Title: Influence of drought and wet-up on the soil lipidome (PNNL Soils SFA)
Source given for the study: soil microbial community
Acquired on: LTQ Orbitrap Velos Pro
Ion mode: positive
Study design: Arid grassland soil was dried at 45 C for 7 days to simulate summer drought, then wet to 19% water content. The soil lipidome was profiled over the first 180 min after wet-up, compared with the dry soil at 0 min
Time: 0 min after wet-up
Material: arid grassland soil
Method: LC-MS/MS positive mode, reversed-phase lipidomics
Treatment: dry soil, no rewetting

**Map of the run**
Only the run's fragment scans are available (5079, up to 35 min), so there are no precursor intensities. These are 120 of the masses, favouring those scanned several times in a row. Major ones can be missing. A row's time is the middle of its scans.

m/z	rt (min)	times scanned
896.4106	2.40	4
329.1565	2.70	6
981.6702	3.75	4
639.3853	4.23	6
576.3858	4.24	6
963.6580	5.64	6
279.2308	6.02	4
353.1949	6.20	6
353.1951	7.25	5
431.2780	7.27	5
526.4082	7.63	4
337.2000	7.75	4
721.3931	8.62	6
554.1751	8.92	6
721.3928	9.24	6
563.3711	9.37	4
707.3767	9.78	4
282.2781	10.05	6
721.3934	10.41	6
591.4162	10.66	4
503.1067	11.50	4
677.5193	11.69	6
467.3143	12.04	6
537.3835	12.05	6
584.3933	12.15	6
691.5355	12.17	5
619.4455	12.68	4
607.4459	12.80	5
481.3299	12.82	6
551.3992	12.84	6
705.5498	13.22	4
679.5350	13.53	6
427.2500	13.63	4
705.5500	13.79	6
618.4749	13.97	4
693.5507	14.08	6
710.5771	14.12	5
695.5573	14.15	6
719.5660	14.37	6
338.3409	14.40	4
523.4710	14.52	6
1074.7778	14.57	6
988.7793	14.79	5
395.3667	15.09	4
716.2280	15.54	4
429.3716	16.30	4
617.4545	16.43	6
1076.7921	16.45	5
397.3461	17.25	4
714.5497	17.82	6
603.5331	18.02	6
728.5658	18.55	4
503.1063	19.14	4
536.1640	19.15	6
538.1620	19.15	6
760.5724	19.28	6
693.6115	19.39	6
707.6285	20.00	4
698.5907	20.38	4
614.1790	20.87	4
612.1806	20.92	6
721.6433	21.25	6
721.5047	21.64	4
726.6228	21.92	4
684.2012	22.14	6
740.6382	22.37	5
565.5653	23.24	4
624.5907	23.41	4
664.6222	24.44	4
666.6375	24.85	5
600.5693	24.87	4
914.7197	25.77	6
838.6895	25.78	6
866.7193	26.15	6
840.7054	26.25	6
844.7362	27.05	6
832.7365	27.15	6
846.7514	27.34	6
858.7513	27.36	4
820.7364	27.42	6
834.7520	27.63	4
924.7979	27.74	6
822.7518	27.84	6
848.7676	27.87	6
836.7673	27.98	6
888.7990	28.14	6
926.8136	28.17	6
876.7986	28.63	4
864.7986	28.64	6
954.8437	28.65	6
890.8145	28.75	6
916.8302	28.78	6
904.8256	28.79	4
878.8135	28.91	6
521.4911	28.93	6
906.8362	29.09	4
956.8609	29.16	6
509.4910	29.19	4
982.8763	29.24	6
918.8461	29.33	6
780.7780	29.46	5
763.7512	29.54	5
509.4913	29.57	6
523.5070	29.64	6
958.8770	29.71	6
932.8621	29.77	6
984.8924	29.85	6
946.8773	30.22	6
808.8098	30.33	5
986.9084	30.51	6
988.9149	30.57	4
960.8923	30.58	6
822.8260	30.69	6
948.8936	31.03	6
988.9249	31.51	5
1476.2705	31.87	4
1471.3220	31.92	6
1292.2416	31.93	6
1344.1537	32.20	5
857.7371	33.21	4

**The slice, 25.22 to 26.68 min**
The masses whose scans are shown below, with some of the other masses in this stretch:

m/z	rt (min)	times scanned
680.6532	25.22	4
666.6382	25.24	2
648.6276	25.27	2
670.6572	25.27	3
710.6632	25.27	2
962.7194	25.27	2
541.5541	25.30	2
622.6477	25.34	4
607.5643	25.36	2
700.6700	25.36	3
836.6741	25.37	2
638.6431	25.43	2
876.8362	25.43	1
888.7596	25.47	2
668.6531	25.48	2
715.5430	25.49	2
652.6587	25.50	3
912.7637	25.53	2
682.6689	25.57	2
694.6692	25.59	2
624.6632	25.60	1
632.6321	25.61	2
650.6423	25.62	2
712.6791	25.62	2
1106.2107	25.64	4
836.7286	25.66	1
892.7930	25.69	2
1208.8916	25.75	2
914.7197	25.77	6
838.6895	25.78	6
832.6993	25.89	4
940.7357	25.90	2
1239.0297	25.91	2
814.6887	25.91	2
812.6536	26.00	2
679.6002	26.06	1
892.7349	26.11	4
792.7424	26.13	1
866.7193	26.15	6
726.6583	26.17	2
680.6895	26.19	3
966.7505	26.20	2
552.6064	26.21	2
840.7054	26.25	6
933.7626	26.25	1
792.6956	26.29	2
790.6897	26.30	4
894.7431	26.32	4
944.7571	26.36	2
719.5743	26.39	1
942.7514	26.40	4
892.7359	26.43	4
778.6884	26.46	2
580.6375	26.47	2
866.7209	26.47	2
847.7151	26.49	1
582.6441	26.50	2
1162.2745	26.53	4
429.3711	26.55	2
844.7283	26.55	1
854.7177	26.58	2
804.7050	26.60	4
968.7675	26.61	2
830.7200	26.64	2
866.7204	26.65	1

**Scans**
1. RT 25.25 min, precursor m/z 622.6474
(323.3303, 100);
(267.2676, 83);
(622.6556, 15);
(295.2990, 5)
Tentative composition C41H84NO2+. Estimated probability 0.86.
Peak assignments: 267.2676: C18H35O+; 295.2990: C20H39O+; 323.3303: C22H43O+

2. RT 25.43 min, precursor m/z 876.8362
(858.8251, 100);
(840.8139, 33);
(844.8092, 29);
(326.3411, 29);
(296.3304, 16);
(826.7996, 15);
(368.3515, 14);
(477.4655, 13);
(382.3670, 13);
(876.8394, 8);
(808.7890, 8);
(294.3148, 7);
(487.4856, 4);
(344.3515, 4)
[M+H]+ of C56H109NO5; a weak lead is CCCCCCCCCCCCCCCCCCCCC(=O)OCCCCCC=CCCCCCCCC(=O)NC(CO)C(O)CCCCCCCCCCCCCCCCC or something close to it. Estimated probability 0.51.
Peak assignments: 294.3148: C20H40N+; 296.3304: C20H42N+; 326.3411: C21H44NO+; 344.3515: C21H46NO2+; 368.3515: C23H46NO2+; 382.3670: C24H48NO2+; 477.4655: C32H61O2+; 487.4856: C34H63O+; 808.7890: C55H102NO2+; 826.7996: C55H104NO3+; 840.8139: C56H106NO3+ (loss of 2 H2O); 844.8092: C55H106NO4+ (loss of CH4O); 858.8251: C56H108NO4+ (loss of H2O); 876.8394: precursor

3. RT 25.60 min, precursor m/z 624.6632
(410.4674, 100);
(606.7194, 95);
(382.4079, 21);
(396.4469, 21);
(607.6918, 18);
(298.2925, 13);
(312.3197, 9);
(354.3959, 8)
Tentative composition C41H86NO2+. This scan alone may not settle the call.

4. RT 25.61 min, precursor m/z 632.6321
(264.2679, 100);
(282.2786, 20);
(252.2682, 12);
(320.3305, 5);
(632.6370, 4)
The ion is C42H82NO2+. Estimated probability 1.00.
Peak assignments: 252.2682: C17H34N+; 264.2679: C18H34N+; 282.2786: C18H36NO+; 320.3305: C22H42N+; 632.6370: precursor

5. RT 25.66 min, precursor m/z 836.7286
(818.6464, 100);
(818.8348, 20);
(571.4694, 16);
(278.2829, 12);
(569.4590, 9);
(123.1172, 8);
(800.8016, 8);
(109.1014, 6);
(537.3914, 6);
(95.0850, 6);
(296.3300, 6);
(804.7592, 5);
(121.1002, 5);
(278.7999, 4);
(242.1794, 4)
Small ions: 109.1014 C8H13+, 95.0850 C7H11+. No confident formula. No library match.

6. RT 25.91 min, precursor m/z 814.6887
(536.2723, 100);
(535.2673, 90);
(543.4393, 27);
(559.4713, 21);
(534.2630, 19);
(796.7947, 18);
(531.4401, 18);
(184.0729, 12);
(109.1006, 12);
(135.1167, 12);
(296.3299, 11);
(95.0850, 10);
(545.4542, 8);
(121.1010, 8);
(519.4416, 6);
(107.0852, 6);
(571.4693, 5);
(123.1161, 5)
triacylglycerol; TG 48:5; C51H88O6; [M+NH4]+.
Peak assignments: 95.0850: C7H11+; 107.0852: C8H11+; 109.1006: C8H13+; 121.1010: C9H13+; 123.1161: C9H15+; 135.1167: C10H15+; 296.3299: C20H42N+; 531.4401: C34H59O4+; 543.4393: C35H59O4+; 545.4542: C35H61O4+; 559.4713: C36H63O4+; 571.4693: C37H63O4+

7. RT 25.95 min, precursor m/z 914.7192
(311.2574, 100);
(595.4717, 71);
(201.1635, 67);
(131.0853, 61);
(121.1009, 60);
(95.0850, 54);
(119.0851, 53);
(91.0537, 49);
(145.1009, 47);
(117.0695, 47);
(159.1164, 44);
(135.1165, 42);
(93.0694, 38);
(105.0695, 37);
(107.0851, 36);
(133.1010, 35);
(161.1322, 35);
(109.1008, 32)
Ion C59H96NO6+, likely [M+NH4]+ of C59H92O6; structure open. Estimated probability 0.99. Likely class: Glycerolipids.
Peak assignments: 91.0537: C7H7+; 93.0694: C7H9+; 95.0850: C7H11+; 105.0695: C8H9+; 107.0851: C8H11+; 109.1008: C8H13+; 117.0695: C9H9+; 119.0851: C9H11+; 121.1009: C9H13+; 131.0853: C10H11+; 133.1010: C10H13+; 135.1165: C10H15+; 145.1009: C11H13+; 159.1164: C12H15+; 161.1322: C12H17+; 201.1635: C15H21+; 311.2574: C19H35O3+; 595.4717: C39H63O4+

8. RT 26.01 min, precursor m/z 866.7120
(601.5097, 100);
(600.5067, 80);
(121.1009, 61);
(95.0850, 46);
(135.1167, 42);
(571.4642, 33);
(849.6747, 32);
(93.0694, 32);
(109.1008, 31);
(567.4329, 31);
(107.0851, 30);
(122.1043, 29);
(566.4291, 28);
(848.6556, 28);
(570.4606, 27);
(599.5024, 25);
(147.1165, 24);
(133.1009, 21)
Tentative composition C55H94NO6+. The selected precursor is its M+2 isotope peak. Estimated probability 0.68.

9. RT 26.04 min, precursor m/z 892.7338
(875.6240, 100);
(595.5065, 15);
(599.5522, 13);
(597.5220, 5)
The ion is C57H98NO6+. This scan alone may not settle the call. Some main peaks are unassigned, so the spectrum may be mixed.

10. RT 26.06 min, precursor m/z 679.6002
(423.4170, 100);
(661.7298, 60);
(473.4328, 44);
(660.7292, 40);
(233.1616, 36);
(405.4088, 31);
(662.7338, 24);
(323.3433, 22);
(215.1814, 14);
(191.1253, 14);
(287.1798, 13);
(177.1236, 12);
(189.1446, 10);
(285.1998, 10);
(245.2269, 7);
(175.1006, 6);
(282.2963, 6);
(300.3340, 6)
Tentative composition C46H79O3+. This scan alone may not settle the call.

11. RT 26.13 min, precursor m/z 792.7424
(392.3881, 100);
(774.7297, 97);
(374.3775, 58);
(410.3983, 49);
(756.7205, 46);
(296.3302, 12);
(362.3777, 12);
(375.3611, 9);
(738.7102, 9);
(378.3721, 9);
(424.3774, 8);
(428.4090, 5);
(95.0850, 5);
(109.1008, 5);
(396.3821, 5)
Tentatively the lipid Cer 50:2;O4 (C50H97NO5, [M+H]+). Estimated probability 0.69.
Peak assignments: 95.0850: C7H11+; 109.1008: C8H13+; 296.3302: C20H42N+; 362.3777: C25H48N+; 374.3775: C26H48N+; 375.3611: C26H47O+; 378.3721: C25H48NO+; 392.3881: C26H50NO+; 396.3821: C25H50NO2+; 410.3983: C26H52NO2+; 424.3774: C26H50NO3+; 428.4090: C26H54NO3+; 738.7102: C50H92NO2+ (loss of 3 H2O); 756.7205: C50H94NO3+ (loss of 2 H2O); 774.7297: C50H96NO4+ (loss of H2O)

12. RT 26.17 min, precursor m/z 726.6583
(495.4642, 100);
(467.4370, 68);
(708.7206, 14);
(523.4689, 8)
Tentative composition C44H88NO6+. Estimated probability 0.65.
Peak assignments: 523.4689: C33H63O4+

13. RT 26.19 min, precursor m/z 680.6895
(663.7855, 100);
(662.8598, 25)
The ion is C44H90NO3+. This scan alone may not settle the call. Some main peaks are unassigned, so the spectrum may be mixed.

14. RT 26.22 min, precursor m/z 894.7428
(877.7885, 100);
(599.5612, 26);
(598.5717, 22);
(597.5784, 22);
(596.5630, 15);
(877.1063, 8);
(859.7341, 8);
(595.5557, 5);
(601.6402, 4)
Tentative composition C57H98NO6+. The selected precursor is its M+2 isotope peak.

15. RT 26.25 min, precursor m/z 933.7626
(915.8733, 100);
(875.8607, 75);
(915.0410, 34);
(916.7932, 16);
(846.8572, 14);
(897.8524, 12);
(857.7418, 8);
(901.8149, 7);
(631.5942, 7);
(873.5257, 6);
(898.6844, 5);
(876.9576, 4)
Tentative composition C59H101N2O6+. Another ion of the same compound would help confirm this. Some main peaks are unassigned, so the spectrum may be mixed.

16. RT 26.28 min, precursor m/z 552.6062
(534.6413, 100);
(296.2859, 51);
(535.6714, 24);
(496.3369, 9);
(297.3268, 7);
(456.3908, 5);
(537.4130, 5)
Tentative composition C37H78NO+. This scan alone may not settle the call.

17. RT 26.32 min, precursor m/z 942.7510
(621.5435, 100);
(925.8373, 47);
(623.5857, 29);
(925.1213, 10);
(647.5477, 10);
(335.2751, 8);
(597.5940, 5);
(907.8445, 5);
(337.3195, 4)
Tentative composition C61H100NO6+.
Peak assignments: 597.5940: C42H77O+; 621.5435: C39H73O5+; 647.5477: C40H73NO5+•

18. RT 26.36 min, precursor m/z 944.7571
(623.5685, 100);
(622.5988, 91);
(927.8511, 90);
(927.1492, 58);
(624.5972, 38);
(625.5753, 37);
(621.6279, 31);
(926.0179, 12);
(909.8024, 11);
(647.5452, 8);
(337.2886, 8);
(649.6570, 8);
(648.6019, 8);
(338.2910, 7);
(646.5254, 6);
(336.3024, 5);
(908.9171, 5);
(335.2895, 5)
Tentative composition C61H100NO6+. The selected precursor is its M+2 isotope peak.

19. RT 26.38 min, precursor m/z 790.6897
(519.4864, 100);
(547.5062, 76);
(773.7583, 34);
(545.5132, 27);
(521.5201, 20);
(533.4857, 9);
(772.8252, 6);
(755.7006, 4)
The ion is C49H92NO6+. This scan alone may not settle the call.

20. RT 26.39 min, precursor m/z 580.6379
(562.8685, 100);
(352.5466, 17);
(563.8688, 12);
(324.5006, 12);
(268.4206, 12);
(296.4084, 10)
Reads as inorganic or metal-containing ion. This scan alone may not settle the call. Estimated probability 0.77.

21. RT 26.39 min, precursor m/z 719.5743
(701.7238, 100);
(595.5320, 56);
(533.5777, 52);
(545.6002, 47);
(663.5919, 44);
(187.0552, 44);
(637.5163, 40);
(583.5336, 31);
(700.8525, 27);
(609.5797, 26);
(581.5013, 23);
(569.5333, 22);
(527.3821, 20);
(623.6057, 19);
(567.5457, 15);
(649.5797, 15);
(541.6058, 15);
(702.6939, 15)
The ion is C51H75O2+. This scan alone may not settle the call. Some main peaks are unassigned, so the spectrum may be mixed.

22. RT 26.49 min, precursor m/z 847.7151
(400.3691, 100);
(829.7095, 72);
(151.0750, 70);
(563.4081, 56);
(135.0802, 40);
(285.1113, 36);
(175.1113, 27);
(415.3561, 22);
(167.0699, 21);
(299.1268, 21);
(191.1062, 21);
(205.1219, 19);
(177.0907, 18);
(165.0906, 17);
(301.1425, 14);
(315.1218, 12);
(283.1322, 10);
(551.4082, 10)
Ion C56H95O5+, likely [M+H]+ of C56H94O5; structure open. Estimated probability 0.85.
Peak assignments: 135.0802: C9H11O+; 151.0750: C9H11O2+; 165.0906: C10H13O2+; 167.0699: C9H11O3+; 175.1113: C12H15O+; 177.0907: C11H13O2+; 191.1062: C12H15O2+; 205.1219: C13H17O2+; 283.1322: C18H19O3+; 285.1113: C17H17O4+; 299.1268: C18H19O4+; 301.1425: C18H21O4+; 315.1218: C18H19O5+; 400.3691: C28H48O+•; 415.3561: C28H47O2+; 551.4082: C36H55O4+; 563.4081: C37H55O4+

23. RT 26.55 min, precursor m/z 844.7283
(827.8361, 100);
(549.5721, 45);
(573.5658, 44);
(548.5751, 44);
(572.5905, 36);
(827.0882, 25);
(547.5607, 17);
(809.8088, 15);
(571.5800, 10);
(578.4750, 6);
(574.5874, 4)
Tentative composition C53H96NO6+. The selected precursor is its M+2 isotope peak.

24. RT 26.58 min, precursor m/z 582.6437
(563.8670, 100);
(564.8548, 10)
Reads as inorganic or metal-containing ion. This scan alone may not settle the call. Estimated probability 0.78.

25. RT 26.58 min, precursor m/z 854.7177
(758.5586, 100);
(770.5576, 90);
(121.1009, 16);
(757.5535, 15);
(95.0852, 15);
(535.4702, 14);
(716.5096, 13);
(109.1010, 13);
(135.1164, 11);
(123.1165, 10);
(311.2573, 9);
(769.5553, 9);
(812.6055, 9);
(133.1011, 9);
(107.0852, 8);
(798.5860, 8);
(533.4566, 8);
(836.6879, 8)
The ion is C54H96NO6+.

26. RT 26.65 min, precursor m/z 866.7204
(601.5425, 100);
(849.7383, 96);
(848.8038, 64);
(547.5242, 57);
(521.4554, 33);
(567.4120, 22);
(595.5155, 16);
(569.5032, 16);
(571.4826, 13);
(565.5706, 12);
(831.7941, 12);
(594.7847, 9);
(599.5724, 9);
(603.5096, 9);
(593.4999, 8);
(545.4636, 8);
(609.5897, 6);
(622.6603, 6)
The ion is C55H96NO6+.

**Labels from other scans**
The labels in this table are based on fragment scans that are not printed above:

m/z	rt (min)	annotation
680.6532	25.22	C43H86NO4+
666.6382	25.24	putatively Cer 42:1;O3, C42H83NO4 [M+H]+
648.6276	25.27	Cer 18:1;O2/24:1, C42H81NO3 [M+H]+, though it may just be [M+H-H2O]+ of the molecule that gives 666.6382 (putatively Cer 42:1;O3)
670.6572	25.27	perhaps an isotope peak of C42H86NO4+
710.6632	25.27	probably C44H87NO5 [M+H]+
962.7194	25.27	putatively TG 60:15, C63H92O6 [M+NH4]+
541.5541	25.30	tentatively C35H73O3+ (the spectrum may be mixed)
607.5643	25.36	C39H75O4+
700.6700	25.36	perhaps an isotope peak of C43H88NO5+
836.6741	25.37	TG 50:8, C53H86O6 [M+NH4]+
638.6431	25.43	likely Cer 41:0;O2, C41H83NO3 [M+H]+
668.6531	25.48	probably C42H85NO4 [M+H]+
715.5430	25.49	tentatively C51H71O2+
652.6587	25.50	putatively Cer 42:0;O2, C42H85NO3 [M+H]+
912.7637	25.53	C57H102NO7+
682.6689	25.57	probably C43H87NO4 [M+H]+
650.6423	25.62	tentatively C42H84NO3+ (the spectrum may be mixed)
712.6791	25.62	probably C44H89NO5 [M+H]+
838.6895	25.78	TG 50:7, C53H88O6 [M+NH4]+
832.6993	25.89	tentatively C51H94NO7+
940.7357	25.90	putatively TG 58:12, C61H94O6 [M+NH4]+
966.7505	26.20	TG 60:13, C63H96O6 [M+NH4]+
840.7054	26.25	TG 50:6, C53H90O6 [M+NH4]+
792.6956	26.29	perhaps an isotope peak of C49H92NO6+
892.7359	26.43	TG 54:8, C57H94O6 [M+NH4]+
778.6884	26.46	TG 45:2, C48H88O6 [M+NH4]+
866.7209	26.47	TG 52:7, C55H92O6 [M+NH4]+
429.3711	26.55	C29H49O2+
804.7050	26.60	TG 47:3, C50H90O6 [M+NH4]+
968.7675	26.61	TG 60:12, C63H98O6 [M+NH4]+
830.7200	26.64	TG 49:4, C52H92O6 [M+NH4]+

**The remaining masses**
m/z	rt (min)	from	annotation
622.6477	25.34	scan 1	tentatively C41H84NO2+
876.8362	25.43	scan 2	tentatively CCCCCCCCCCCCCCCCCCCCC(=O)OCCCCCC=CCCCCCCCC(=O)NC(CO)C(O)CCCCCCCCCCCCCCCCC or an isomer, C56H109NO5 [M+H]+
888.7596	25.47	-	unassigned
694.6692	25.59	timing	probably [M+H-H2O]+ of the molecule that gives 712.6791 (C44H89NO5)
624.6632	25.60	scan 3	tentatively C41H86NO2+
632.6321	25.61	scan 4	C42H82NO2+
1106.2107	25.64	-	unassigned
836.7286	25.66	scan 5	unassigned
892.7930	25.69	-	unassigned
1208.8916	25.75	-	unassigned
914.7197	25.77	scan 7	probably C59H92O6 [M+NH4]+
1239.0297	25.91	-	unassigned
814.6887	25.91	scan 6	TG 48:5, C51H88O6 [M+NH4]+
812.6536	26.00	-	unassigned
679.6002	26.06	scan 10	tentatively C46H79O3+
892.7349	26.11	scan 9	probably C57H98NO6+ (the spectrum may be mixed)
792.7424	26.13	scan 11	tentatively Cer 50:2;O4, C50H97NO5 [M+H]+
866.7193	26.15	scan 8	perhaps an isotope peak of C55H94NO6+
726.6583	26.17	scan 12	tentatively C44H88NO6+
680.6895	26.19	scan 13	probably C44H90NO3+ (the spectrum may be mixed)
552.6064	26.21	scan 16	tentatively C37H78NO+
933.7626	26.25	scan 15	tentatively C59H101N2O6+ (the spectrum may be mixed)
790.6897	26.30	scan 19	probably C49H92NO6+
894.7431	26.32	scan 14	perhaps an isotope peak of C57H98NO6+
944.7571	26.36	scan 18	perhaps an isotope peak of C61H100NO6+
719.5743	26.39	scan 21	probably C51H75O2+ (the spectrum may be mixed)
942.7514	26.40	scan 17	tentatively C61H100NO6+
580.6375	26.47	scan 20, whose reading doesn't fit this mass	unassigned
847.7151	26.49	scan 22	probably C56H94O5 [M+H]+
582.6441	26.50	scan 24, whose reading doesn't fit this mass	unassigned
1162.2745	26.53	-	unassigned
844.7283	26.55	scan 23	perhaps an isotope peak of C53H96NO6+
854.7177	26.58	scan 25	probably C54H96NO6+
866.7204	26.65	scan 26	probably C55H96NO6+

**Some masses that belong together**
- At 25.62 min, 2 masses probably come from one molecule, C44H89NO5: 712.6791 [M+H]+ and 694.6692 [M+H-H2O]+.